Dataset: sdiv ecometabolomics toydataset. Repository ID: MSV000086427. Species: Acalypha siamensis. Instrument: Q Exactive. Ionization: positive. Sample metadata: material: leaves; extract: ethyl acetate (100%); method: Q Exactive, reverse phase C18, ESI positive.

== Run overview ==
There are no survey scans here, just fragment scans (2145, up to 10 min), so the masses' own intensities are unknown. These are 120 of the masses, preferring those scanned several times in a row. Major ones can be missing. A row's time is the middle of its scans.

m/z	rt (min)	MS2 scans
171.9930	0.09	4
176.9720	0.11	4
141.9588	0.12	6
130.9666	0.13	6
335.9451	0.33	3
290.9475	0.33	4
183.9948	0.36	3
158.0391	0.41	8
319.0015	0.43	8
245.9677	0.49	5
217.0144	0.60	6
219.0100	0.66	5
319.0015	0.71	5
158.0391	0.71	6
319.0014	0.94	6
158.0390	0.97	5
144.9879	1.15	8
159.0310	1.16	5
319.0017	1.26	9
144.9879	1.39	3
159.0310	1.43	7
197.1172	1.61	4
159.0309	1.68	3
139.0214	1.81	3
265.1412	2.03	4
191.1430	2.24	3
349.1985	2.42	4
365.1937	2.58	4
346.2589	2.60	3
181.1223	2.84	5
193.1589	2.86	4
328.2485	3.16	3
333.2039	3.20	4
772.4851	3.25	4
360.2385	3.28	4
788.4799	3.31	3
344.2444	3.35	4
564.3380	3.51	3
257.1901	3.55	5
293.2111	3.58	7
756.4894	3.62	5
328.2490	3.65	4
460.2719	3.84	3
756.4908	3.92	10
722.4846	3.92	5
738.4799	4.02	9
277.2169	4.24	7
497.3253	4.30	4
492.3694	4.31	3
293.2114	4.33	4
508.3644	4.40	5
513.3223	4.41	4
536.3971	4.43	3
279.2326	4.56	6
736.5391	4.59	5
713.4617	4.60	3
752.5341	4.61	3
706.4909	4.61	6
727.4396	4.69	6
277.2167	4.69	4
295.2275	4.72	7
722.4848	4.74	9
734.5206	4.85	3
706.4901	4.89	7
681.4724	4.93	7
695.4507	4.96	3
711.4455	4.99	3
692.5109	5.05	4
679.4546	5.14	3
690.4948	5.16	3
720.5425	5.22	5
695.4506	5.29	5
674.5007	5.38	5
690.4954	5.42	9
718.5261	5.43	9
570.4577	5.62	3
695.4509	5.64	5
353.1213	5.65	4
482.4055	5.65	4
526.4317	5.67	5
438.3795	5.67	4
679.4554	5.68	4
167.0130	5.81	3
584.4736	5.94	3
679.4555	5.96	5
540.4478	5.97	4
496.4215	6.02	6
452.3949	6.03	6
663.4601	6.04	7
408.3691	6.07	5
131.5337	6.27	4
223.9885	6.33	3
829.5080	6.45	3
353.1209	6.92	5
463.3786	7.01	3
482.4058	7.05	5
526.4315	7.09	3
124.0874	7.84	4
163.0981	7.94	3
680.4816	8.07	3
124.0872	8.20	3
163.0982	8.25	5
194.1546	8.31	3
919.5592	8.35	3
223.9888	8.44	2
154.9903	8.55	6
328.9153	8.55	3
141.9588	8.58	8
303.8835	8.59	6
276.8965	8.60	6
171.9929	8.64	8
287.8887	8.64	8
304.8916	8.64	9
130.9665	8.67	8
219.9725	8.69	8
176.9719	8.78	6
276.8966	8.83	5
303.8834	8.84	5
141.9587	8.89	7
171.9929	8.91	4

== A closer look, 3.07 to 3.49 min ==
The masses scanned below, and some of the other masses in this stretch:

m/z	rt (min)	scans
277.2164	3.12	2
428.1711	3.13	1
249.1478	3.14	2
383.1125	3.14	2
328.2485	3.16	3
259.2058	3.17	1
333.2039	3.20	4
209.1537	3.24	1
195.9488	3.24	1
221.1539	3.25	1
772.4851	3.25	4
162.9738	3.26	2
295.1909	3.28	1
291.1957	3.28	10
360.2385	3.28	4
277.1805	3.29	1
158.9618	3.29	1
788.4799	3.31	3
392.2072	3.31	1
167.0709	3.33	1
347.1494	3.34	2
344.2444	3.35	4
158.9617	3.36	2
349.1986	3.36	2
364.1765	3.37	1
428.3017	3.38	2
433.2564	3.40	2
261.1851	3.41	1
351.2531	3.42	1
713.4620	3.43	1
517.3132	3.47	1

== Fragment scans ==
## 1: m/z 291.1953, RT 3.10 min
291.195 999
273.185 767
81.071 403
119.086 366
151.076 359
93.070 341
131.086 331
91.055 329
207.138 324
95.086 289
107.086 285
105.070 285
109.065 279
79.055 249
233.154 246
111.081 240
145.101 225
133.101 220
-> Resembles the [M+H-2H2O]+ spectrum of FA 18:2;O3 (m/z 293.2111); the precursor differs by -H2. Ion formula C18H27O3+. The scaffold is a hypothesis.
Peak assignments:
  291.195 C18H27O3+ precursor
  273.185 C18H25O2+ (H2O lost)
  145.101 C11H13+ (C7H14O3 lost)
  133.101 C10H13+ (C8H14O3 lost)
  131.086 C10H11+ (C8H16O3 lost)
  119.086 C9H11+ (C9H16O3 lost)
  109.065 C7H9O+ (C11H18O2 lost)
  107.086 C8H11+ (C10H16O3 lost)
  105.070 C8H9+ (C10H18O3 lost)
  95.086 C7H11+ (C11H16O3 lost)
  93.070 C7H9+ (C11H18O3 lost)
  91.055 C7H7+
  81.071 C6H9+
  79.055 C6H7+

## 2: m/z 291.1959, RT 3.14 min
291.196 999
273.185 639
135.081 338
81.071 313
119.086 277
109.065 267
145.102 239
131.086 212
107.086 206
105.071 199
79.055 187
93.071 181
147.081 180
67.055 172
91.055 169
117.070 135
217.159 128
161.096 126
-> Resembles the [M+H-2H2O]+ spectrum of FA 18:2;O3 (m/z 293.2111); the precursor differs by -H2. That gives C18H27O3+. Treat the relationship as a lead only.
Peak assignments:
  291.196 C18H27O3+ precursor
  273.185 C18H25O2+ (H2O lost)
  161.096 C11H13O+ (C7H14O2 lost)
  147.081 C10H11O+ (C8H16O2 lost)
  145.102 C11H13+ (C7H14O3 lost)
  135.081 C9H11O+ (C9H16O2 lost)
  131.086 C10H11+ (C8H16O3 lost)
  119.086 C9H11+ (C9H16O3 lost)
  117.070 C9H9+ (C9H18O3 lost)
  109.065 C7H9O+ (C11H18O2 lost)
  107.086 C8H11+ (C10H16O3 lost)
  105.071 C8H9+ (C10H18O3 lost)
  93.071 C7H9+ (C11H18O3 lost)
  91.055 C7H7+
  81.071 C6H9+
  79.055 C6H7+
  67.055 C5H7+

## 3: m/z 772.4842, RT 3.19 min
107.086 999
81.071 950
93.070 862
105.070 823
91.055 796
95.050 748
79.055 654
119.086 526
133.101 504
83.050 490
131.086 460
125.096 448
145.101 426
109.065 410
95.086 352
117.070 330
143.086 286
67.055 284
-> Likely formula C40H66O13 ([M+NH4]+, ion C40H70NO13+).
Peak assignments:
  145.101 C11H13+
  143.086 C11H11+
  133.101 C10H13+
  131.086 C10H11+
  125.096 C8H13O+
  119.086 C9H11+
  117.070 C9H9+
  109.065 C7H9O+
  107.086 C8H11+
  105.070 C8H9+
  95.086 C7H11+
  95.050 C6H7O+
  93.070 C7H9+
  91.055 C7H7+
  83.050 C5H7O+
  81.071 C6H9+
  79.055 C6H7+
  67.055 C5H7+
Ranked candidates for C40H66O13 [M+NH4]+:
  Laidlomycin propionate, CCC(=O)OCC1(O)OC(C2CC(C)C(C3(C)CCC(C4(C)CCC5(CC(O)C(C)C(C(C)C(OC(=O)CC)C(C)C(=O)O)O5)O4)O3)O2)C(C)CC1C, p=0.47
  COC1CC(CC2CCC(C)C(C(C)C(=O)O)O2)OC2(OC(C)(C3CCC(C)(C4OC(C5OC(C)(O)C(C)C(O)C5C)CC4C(=O)O)O3)CC2C)C1C, p=0.05
  Grisorixin G1, COC1CC(CC2CCC(C)C(C(C)C(=O)O)O2)OC2(OC(C)(C3CCC(C)(C4OC(C5OC(C)(O)C(C)CC5C(=O)O)CC4CO)O3)CC2C)C1C, p=0.05
  COC1CC(CC2CCC(C)C(C(C)C(=O)O)O2)OC2(OC(C)(C3CCC(C)(C4OC(C5OC(C)(O)C(C)(O)CC5C(=O)O)CC4C)O3)CC2C)C1C, p=0.04
  CCC(=O)OC1CC2(CCC(C)(C3CCC(C)(C4OC(C5OC(O)(CO)C(C)CC5C)CC4C)O3)O2)OC(C(C)C(OC(=O)CC)C(C)C(=O)O)C1C, p=0.03
  other, p=0.36

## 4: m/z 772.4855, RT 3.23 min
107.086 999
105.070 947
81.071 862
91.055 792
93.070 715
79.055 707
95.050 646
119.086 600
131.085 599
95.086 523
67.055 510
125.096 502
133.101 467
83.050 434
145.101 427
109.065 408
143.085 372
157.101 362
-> Likely formula C40H66O13 ([M+NH4]+, ion C40H70NO13+).
Peak assignments:
  157.101 C12H13+
  145.101 C11H13+
  143.085 C11H11+
  133.101 C10H13+
  131.085 C10H11+
  125.096 C8H13O+
  119.086 C9H11+
  109.065 C7H9O+
  107.086 C8H11+
  105.070 C8H9+
  95.086 C7H11+
  95.050 C6H7O+
  93.070 C7H9+
  91.055 C7H7+
  83.050 C5H7O+
  81.071 C6H9+
  79.055 C6H7+
  67.055 C5H7+
Ranked candidates for C40H66O13 [M+NH4]+:
  Laidlomycin propionate, CCC(=O)OCC1(O)OC(C2CC(C)C(C3(C)CCC(C4(C)CCC5(CC(O)C(C)C(C(C)C(OC(=O)CC)C(C)C(=O)O)O5)O4)O3)O2)C(C)CC1C, p=0.47
  COC1CC(CC2CCC(C)C(C(C)C(=O)O)O2)OC2(OC(C)(C3CCC(C)(C4OC(C5OC(C)(O)C(C)C(O)C5C)CC4C(=O)O)O3)CC2C)C1C, p=0.05
  Grisorixin G1, COC1CC(CC2CCC(C)C(C(C)C(=O)O)O2)OC2(OC(C)(C3CCC(C)(C4OC(C5OC(C)(O)C(C)CC5C(=O)O)CC4CO)O3)CC2C)C1C, p=0.05
  COC1CC(CC2CCC(C)C(C(C)C(=O)O)O2)OC2(OC(C)(C3CCC(C)(C4OC(C5OC(C)(O)C(C)(O)CC5C(=O)O)CC4C)O3)CC2C)C1C, p=0.04
  CCC(=O)OC1CC2(CCC(C)(C3CCC(C)(C4OC(C5OC(O)(CO)C(C)CC5C)CC4C)O3)O2)OC(C(C)C(OC(=O)CC)C(C)C(=O)O)C1C, p=0.03
  other, p=0.36

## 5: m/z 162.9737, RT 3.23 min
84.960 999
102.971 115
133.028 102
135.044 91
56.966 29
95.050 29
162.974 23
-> Likely calcium adduct ion: CaC3H7O3S+.

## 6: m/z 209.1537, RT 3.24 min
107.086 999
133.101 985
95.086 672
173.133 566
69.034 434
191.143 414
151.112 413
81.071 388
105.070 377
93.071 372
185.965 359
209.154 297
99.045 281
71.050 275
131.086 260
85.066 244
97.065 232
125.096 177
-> Ion formula C13H21O2+; adduct and structure open.
Peak assignments:
  209.154 C13H21O2+ precursor
  191.143 C13H19O+ (H2O lost)
  173.133 C13H17+ (2 H2O lost)
  151.112 C10H15O+ (C3H6O lost)
  133.101 C10H13+ (C3H8O2 lost)
  131.086 C10H11+
  125.096 C8H13O+ (C5H8O lost)
  107.086 C8H11+ (C5H10O2 lost)
  105.070 C8H9+ (C5H12O2 lost)
  99.045 C5H7O2+ (C8H14 lost)
  97.065 C6H9O+ (C7H12O lost)
  95.086 C7H11+ (C6H10O2 lost)
  93.071 C7H9+ (C6H12O2 lost)
  85.066 C5H9O+ (C8H12O lost)
  81.071 C6H9+ (C7H12O2 lost)
  71.050 C4H7O+ (C9H14O lost)
  69.034 C4H5O+ (C9H16O lost)

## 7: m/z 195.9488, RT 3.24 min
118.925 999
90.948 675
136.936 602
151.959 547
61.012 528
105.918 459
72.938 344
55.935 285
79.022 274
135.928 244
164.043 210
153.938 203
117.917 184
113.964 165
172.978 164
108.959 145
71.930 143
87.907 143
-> Reads as inorganic or metal-containing ion.

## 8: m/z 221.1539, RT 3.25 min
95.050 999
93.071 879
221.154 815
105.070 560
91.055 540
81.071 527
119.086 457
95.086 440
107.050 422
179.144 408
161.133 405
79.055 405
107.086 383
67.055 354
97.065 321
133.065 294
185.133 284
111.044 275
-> Ion formula C14H21O2+; adduct and structure open.
Peak assignments:
  221.154 C14H21O2+ precursor
  185.133 C14H17+ (2 H2O lost)
  179.144 C12H19O+ (C2H2O lost)
  161.133 C12H17+ (C2H4O2 lost)
  133.065 C9H9O+ (C5H12O lost)
  119.086 C9H11+ (C5H10O2 lost)
  111.044 C6H7O2+ (C8H14 lost)
  107.086 C8H11+ (C6H10O2 lost)
  107.050 C7H7O+ (C7H14O lost)
  105.070 C8H9+ (C6H12O2 lost)
  97.065 C6H9O+ (C8H12O lost)
  95.086 C7H11+ (C7H10O2 lost)
  95.050 C6H7O+ (C8H14O lost)
  93.071 C7H9+ (C7H12O2 lost)
  91.055 C7H7+ (C7H14O2 lost)
  81.071 C6H9+ (C8H12O2 lost)
  79.055 C6H7+ (C8H14O2 lost)
  67.055 C5H7+ (C9H14O2 lost)

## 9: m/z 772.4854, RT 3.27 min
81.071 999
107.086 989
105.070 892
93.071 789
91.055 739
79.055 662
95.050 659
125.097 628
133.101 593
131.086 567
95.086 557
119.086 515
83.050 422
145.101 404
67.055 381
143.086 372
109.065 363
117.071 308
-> Likely formula C40H66O13 ([M+NH4]+, ion C40H70NO13+).
Peak assignments:
  145.101 C11H13+
  143.086 C11H11+
  133.101 C10H13+
  131.086 C10H11+
  125.097 C8H13O+
  119.086 C9H11+
  117.071 C9H9+
  109.065 C7H9O+
  107.086 C8H11+
  105.070 C8H9+
  95.086 C7H11+
  95.050 C6H7O+
  93.071 C7H9+
  91.055 C7H7+
  83.050 C5H7O+
  81.071 C6H9+
  79.055 C6H7+
  67.055 C5H7+
Ranked candidates for C40H66O13 [M+NH4]+:
  Laidlomycin propionate, CCC(=O)OCC1(O)OC(C2CC(C)C(C3(C)CCC(C4(C)CCC5(CC(O)C(C)C(C(C)C(OC(=O)CC)C(C)C(=O)O)O5)O4)O3)O2)C(C)CC1C, p=0.47
  COC1CC(CC2CCC(C)C(C(C)C(=O)O)O2)OC2(OC(C)(C3CCC(C)(C4OC(C5OC(C)(O)C(C)C(O)C5C)CC4C(=O)O)O3)CC2C)C1C, p=0.05
  Grisorixin G1, COC1CC(CC2CCC(C)C(C(C)C(=O)O)O2)OC2(OC(C)(C3CCC(C)(C4OC(C5OC(C)(O)C(C)CC5C(=O)O)CC4CO)O3)CC2C)C1C, p=0.05
  COC1CC(CC2CCC(C)C(C(C)C(=O)O)O2)OC2(OC(C)(C3CCC(C)(C4OC(C5OC(C)(O)C(C)(O)CC5C(=O)O)CC4C)O3)CC2C)C1C, p=0.04
  CCC(=O)OC1CC2(CCC(C)(C3CCC(C)(C4OC(C5OC(O)(CO)C(C)CC5C)CC4C)O3)O2)OC(C(C)C(OC(=O)CC)C(C)C(=O)O)C1C, p=0.03
  other, p=0.36

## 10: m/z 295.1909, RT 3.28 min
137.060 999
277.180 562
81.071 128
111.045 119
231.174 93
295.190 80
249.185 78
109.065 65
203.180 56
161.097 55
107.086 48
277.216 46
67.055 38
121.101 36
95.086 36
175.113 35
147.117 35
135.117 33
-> Likely formula C17H26O4 ([M+H]+, ion C17H27O4+).
Peak assignments:
  295.190 C17H27O4+ precursor
  277.180 C17H25O3+ (H2O lost)
  249.185 C16H25O2+ (CH2O2 lost)
  231.174 C16H23O+ (CH2O2 + H2O lost)
  203.180 C15H23+ (C2H4O4 lost)
  161.097 C11H13O+ (C6H14O3 lost)
  137.060 C8H9O2+ (C9H18O2 lost)
  111.045 C6H7O2+ (C11H20O2 lost)
  109.065 C7H9O+ (C10H18O3 lost)
  107.086 C8H11+ (C9H16O4 lost)
  81.071 C6H9+

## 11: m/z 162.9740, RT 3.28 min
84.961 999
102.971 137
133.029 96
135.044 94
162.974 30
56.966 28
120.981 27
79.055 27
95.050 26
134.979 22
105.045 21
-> Likely calcium adduct ion: CaC3H7O3S+.

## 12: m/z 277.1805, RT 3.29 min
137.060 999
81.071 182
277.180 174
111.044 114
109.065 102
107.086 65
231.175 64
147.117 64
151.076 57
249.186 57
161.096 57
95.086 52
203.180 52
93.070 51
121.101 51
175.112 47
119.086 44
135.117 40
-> Elutes with scan 10, and the two masses fit one molecule, C17H26O4, as [M+H]+ there and [M+H-H2O]+ here. So this ion is probably C17H25O3+.
Peak assignments:
  277.180 C17H25O3+ precursor
  249.186 C16H25O2+ (CO lost)
  231.175 C16H23O+ (CH2O2 lost)
  203.180 C15H23+ (C2H2O3 lost)
  175.112 C12H15O+ (C5H10O2 lost)
  151.076 C9H11O2+ (C8H14O lost)
  147.117 C11H15+ (C6H10O3 lost)
  137.060 C8H9O2+ (C9H16O lost)
  121.101 C9H13+ (C8H12O3 lost)
  119.086 C9H11+ (C8H14O3 lost)
  111.044 C6H7O2+ (C11H18O lost)
  109.065 C7H9O+ (C10H16O2 lost)
  107.086 C8H11+ (C9H14O3 lost)
  95.086 C7H11+ (C10H14O3 lost)
  93.070 C7H9+ (C10H16O3 lost)
  81.071 C6H9+ (C11H16O3 lost)

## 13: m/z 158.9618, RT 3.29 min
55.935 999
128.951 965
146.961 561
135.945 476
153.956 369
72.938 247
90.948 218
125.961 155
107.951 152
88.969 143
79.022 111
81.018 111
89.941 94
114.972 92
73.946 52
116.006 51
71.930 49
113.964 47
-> Reads as salt cluster ion.

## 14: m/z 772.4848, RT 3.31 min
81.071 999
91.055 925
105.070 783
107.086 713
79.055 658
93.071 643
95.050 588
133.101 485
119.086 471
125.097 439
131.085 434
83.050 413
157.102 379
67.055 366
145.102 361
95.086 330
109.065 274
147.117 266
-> Likely formula C40H66O13 ([M+NH4]+, ion C40H70NO13+).
Peak assignments:
  157.102 C12H13+
  147.117 C11H15+
  145.102 C11H13+
  133.101 C10H13+
  131.085 C10H11+
  125.097 C8H13O+
  119.086 C9H11+
  109.065 C7H9O+
  107.086 C8H11+
  105.070 C8H9+
  95.086 C7H11+
  95.050 C6H7O+
  93.071 C7H9+
  91.055 C7H7+
  83.050 C5H7O+
  81.071 C6H9+
  79.055 C6H7+
  67.055 C5H7+
Ranked candidates for C40H66O13 [M+NH4]+:
  Laidlomycin propionate, CCC(=O)OCC1(O)OC(C2CC(C)C(C3(C)CCC(C4(C)CCC5(CC(O)C(C)C(C(C)C(OC(=O)CC)C(C)C(=O)O)O5)O4)O3)O2)C(C)CC1C, p=0.47
  COC1CC(CC2CCC(C)C(C(C)C(=O)O)O2)OC2(OC(C)(C3CCC(C)(C4OC(C5OC(C)(O)C(C)C(O)C5C)CC4C(=O)O)O3)CC2C)C1C, p=0.05
  Grisorixin G1, COC1CC(CC2CCC(C)C(C(C)C(=O)O)O2)OC2(OC(C)(C3CCC(C)(C4OC(C5OC(C)(O)C(C)CC5C(=O)O)CC4CO)O3)CC2C)C1C, p=0.05
  COC1CC(CC2CCC(C)C(C(C)C(=O)O)O2)OC2(OC(C)(C3CCC(C)(C4OC(C5OC(C)(O)C(C)(O)CC5C(=O)O)CC4C)O3)CC2C)C1C, p=0.04
  CCC(=O)OC1CC2(CCC(C)(C3CCC(C)(C4OC(C5OC(O)(CO)C(C)CC5C)CC4C)O3)O2)OC(C(C)C(OC(=O)CC)C(C)C(=O)O)C1C, p=0.03
  other, p=0.36

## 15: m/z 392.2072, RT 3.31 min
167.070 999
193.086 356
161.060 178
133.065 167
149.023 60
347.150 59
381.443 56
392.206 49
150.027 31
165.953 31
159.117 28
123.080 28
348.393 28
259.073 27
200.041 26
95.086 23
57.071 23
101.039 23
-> Ion formula probably C21H30NO6+.
Peak assignments:
  392.206 C21H30NO6+ precursor
  347.150 C19H23O6+ (C2H7N lost)
  193.086 C11H13O3+ (C10H17NO3 lost)
  167.070 C9H11O3+
  161.060 C10H9O2+
  149.023 C8H5O3+
  133.065 C9H9O+

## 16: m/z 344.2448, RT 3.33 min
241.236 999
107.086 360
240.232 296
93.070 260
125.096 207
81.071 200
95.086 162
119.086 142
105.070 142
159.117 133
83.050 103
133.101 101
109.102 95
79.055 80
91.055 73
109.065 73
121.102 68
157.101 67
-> Ion formula C18H34NO5+; adduct and structure open.
Peak assignments:
  240.232 C15H30NO+ (C3H4O4 lost)
  159.117 C12H15+
  157.101 C12H13+
  133.101 C10H13+
  125.096 C8H13O+
  121.102 C9H13+
  119.086 C9H11+
  109.102 C8H13+
  109.065 C7H9O+
  107.086 C8H11+
  105.070 C8H9+
  95.086 C7H11+
  93.070 C7H9+
  91.055 C7H7+
  83.050 C5H7O+
  81.071 C6H9+
  79.055 C6H7+

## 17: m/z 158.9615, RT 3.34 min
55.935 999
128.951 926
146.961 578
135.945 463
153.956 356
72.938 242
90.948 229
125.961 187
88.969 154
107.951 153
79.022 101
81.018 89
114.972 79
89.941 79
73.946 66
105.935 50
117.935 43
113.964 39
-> Reads as salt cluster ion.

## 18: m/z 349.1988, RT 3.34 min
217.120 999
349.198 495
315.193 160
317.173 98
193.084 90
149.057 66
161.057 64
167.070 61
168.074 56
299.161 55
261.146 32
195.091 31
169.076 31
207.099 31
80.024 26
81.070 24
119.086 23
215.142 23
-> Likely formula C18H30O5 ([M+Na]+, ion C18H30NaO5+).
Peak assignments:
  349.198 C18H30NaO5+ precursor
  317.173 C17H26NaO4+ (CH4O lost)
  217.120 C12H18NaO2+ (C6H12O3 lost)
  193.084 C9H14NaO3+ (C9H16O2 lost)
  167.070 C9H11O3+ (C9H19NaO2 lost)
  161.057 C8H10NaO2+ (C10H20O3 lost)
  149.057 C7H10NaO2+

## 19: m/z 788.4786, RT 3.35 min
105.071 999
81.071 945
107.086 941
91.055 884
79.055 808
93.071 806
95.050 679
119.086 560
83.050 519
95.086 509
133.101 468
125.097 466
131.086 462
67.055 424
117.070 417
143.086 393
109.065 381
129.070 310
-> Small ions: 143.086 C11H11+, 133.101 C10H13+, 131.086 C10H11+, 129.070 C10H9+, 119.086 C9H11+, 117.070 C9H9+, 109.065 C7H9O+, 107.086 C8H11+, 105.071 C8H9+, 95.086 C7H11+, 95.050 C6H7O+, 93.071 C7H9+, 91.055 C7H7+, 83.050 C5H7O+, 81.071 C6H9+, 79.055 C6H7+, 67.055 C5H7+. Commonly read as 91.055 (benzyl or tropylium), though other structures fit. No confident formula. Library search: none.

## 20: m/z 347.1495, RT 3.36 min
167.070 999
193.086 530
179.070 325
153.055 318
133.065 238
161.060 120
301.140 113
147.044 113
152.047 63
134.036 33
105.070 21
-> Likely formula C19H22O6 ([M+H]+, ion C19H23O6+).
Peak assignments:
  193.086 C11H13O3+ (C8H10O3 lost)
  179.070 C10H11O3+ (C9H12O3 lost)
  167.070 C9H11O3+ (C10H12O3 lost)
  161.060 C10H9O2+ (C9H14O4 lost)
  153.055 C8H9O3+ (C11H14O3 lost)
  147.044 C9H7O2+
  133.065 C9H9O+

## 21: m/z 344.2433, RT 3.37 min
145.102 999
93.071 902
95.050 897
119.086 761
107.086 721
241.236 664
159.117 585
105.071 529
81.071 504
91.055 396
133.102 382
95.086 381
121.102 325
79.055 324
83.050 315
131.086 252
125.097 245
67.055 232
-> Comes out with scan 18, and the two masses fit one molecule, C18H30O5, as [M+Na]+ there and [M+NH4]+ here. The ion is then C18H34NO5+.
Peak assignments:
  159.117 C12H15+
  145.102 C11H13+
  133.102 C10H13+
  131.086 C10H11+
  125.097 C8H13O+
  121.102 C9H13+
  119.086 C9H11+
  107.086 C8H11+
  105.071 C8H9+
  95.086 C7H11+
  95.050 C6H7O+
  93.071 C7H9+
  91.055 C7H7+
  83.050 C5H7O+
  81.071 C6H9+
  79.055 C6H7+
  67.055 C5H7+

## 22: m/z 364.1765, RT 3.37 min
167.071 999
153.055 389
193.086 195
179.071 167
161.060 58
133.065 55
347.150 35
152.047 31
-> Appears at about the same time as scan 20, and together they fit one molecule, C19H22O6, as [M+H]+ there and [M+NH4]+ here. That would make the ion C19H26NO6+.
Peak assignments:
  193.086 C11H13O3+ (C8H13NO3 lost)
  179.071 C10H11O3+ (C9H15NO3 lost)
  167.071 C9H11O3+ (C10H15NO3 lost)
  161.060 C10H9O2+
  153.055 C8H9O3+
  133.065 C9H9O+
Ranked candidates for C19H22O6 [M+NH4]+:
  COc1ccc(C2COc3c(ccc(OC)c3OC)C2)c(O)c1OC (in silico), p=0.08
  5'-hydroxy-7,8,3',4'-tetramethoxyflavan, COc1cc(C2CCc3ccc(OC)c(OC)c3O2)cc(O)c1OC, p=0.06
  other, p=0.86

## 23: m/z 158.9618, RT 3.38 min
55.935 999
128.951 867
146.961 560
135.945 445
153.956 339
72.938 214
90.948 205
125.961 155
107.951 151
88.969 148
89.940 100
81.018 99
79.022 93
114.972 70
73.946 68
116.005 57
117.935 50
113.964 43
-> Reads as salt cluster ion.

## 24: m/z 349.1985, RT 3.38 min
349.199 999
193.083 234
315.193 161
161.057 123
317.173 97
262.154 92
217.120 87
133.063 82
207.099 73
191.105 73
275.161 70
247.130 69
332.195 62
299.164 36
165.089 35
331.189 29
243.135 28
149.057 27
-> Likely formula C18H30O5 ([M+Na]+, ion C18H30NaO5+). This scan alone may not settle the call.
Peak assignments:
  349.199 C18H30NaO5+ precursor
  332.195 C18H29NaO4+•
  331.189 C18H28NaO4+ (H2O lost)
  317.173 C17H26NaO4+ (CH4O lost)
  275.161 C15H24NaO3+ (C3H6O2 lost)
  247.130 C13H20NaO3+ (C5H10O2 lost)
  243.135 C14H20NaO2+ (C4H10O3 lost)
  217.120 C12H18NaO2+ (C6H12O3 lost)
  207.099 C10H16NaO3+ (C8H14O2 lost)
  193.083 C9H14NaO3+ (C9H16O2 lost)
  191.105 C10H16NaO2+ (C8H14O3 lost)
  165.089 C8H14NaO2+ (C10H16O3 lost)
  161.057 C8H10NaO2+ (C10H20O3 lost)
  149.057 C7H10NaO2+
  133.063 C7H10NaO+

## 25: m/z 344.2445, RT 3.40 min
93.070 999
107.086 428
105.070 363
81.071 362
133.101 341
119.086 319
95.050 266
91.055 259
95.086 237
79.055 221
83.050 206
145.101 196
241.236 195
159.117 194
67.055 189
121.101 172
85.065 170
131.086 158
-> Elutes with scan 18, and the two masses fit one molecule, C18H30O5, as [M+Na]+ there and [M+NH4]+ here. The ion is then C18H34NO5+.
Peak assignments:
  159.117 C12H15+
  145.101 C11H13+
  133.101 C10H13+
  131.086 C10H11+
  121.101 C9H13+
  119.086 C9H11+
  107.086 C8H11+
  105.070 C8H9+
  95.086 C7H11+
  95.050 C6H7O+
  93.070 C7H9+
  91.055 C7H7+
  85.065 C5H9O+
  83.050 C5H7O+
  81.071 C6H9+
  79.055 C6H7+
  67.055 C5H7+

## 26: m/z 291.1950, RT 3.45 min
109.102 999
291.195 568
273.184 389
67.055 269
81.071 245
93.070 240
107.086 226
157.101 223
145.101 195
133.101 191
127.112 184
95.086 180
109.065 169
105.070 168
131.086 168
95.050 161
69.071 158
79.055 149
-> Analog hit: FA 18:2;O3 | [M+H-2H2O]+ | delta -2.0157 | -H2. That gives C18H27O3+. The formula is firmer than the structure.
Peak assignments:
  291.195 C18H27O3+ precursor
  273.184 C18H25O2+ (H2O lost)
  157.101 C12H13+ (C6H14O3 lost)
  145.101 C11H13+ (C7H14O3 lost)
  133.101 C10H13+ (C8H14O3 lost)
  131.086 C10H11+ (C8H16O3 lost)
  109.102 C8H13+ (C10H14O3 lost)
  109.065 C7H9O+ (C11H18O2 lost)
  107.086 C8H11+ (C10H16O3 lost)
  105.070 C8H9+ (C10H18O3 lost)
  95.086 C7H11+ (C11H16O3 lost)
  95.050 C6H7O+ (C12H20O2 lost)
  93.070 C7H9+ (C11H18O3 lost)
  81.071 C6H9+
  79.055 C6H7+
  69.071 C5H9+
  67.055 C5H7+

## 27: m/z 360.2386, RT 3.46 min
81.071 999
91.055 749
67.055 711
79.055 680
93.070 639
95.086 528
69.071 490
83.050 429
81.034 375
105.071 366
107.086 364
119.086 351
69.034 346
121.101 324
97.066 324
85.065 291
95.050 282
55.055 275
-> Likely formula C18H30O6 ([M+NH4]+, ion C18H34NO6+).
Peak assignments:
  121.101 C9H13+
  119.086 C9H11+
  107.086 C8H11+
  105.071 C8H9+
  97.066 C6H9O+
  95.086 C7H11+
  95.050 C6H7O+
  93.070 C7H9+
  91.055 C7H7+
  85.065 C5H9O+
  83.050 C5H7O+
  81.071 C6H9+
  81.034 C5H5O+
  79.055 C6H7+
  69.071 C5H9+
  69.034 C4H5O+
  67.055 C5H7+
  55.055 C4H7+

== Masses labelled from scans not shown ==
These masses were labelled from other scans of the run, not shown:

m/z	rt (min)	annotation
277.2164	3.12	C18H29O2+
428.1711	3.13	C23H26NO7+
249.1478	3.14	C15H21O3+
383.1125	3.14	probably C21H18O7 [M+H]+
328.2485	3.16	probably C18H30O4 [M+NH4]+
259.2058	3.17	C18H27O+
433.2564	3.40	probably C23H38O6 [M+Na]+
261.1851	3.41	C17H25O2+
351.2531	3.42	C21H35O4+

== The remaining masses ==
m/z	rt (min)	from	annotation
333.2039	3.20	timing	probably [M+Na]+ of the molecule that gives 328.2485 (C18H30O4)
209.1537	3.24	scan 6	C13H21O2+
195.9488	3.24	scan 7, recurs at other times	probably an inorganic or metal-containing ion (perhaps background, or a peak's tail)
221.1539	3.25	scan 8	C14H21O2+
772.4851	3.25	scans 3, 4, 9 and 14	probably C40H66O13 [M+NH4]+
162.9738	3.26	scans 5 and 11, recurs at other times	probably a calcium adduct ion (perhaps background, or a peak's tail)
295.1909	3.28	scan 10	probably C17H26O4 [M+H]+
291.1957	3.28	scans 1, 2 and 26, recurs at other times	C18H27O3+ (perhaps background, or a peak's tail)
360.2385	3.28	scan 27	probably C18H30O6 [M+NH4]+
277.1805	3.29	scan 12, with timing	probably [M+H-H2O]+ of the molecule that gives 295.1909 (C17H26O4)
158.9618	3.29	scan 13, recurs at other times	probably a salt cluster ion (perhaps background, or a peak's tail)
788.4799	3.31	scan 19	unknown
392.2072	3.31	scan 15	tentatively C21H30NO6+
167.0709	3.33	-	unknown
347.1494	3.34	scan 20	probably C19H22O6 [M+H]+
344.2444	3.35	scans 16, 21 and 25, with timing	probably [M+NH4]+ of the molecule that gives 349.1986 (C18H30O5)
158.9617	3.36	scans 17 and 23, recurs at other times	probably a salt cluster ion (perhaps background, or a peak's tail)
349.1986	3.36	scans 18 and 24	probably C18H30O5 [M+Na]+
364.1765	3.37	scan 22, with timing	probably [M+NH4]+ of the molecule that gives 347.1494 (C19H22O6)
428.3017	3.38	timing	probably [M+NH4]+ of the molecule that gives 433.2564 (C23H38O6)
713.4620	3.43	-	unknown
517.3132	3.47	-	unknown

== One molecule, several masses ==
- At 3.16 min, 2 masses probably come from one molecule, C18H30O4: 328.2485 [M+NH4]+ and 333.2039 [M+Na]+.
- At 3.28 min, 2 masses probably come from one molecule, C17H26O4: 295.1909 [M+H]+ and 277.1805 [M+H-H2O]+.
- At 3.34 min, 2 masses probably come from one molecule, C19H22O6: 347.1494 [M+H]+ and 364.1765 [M+NH4]+.
- At 3.36 min, 2 masses probably come from one molecule, C18H30O5: 349.1986 [M+Na]+ and 344.2444 [M+NH4]+.
- At 3.40 min, 2 masses probably come from one molecule, C23H38O6: 433.2564 [M+Na]+ and 428.3017 [M+NH4]+.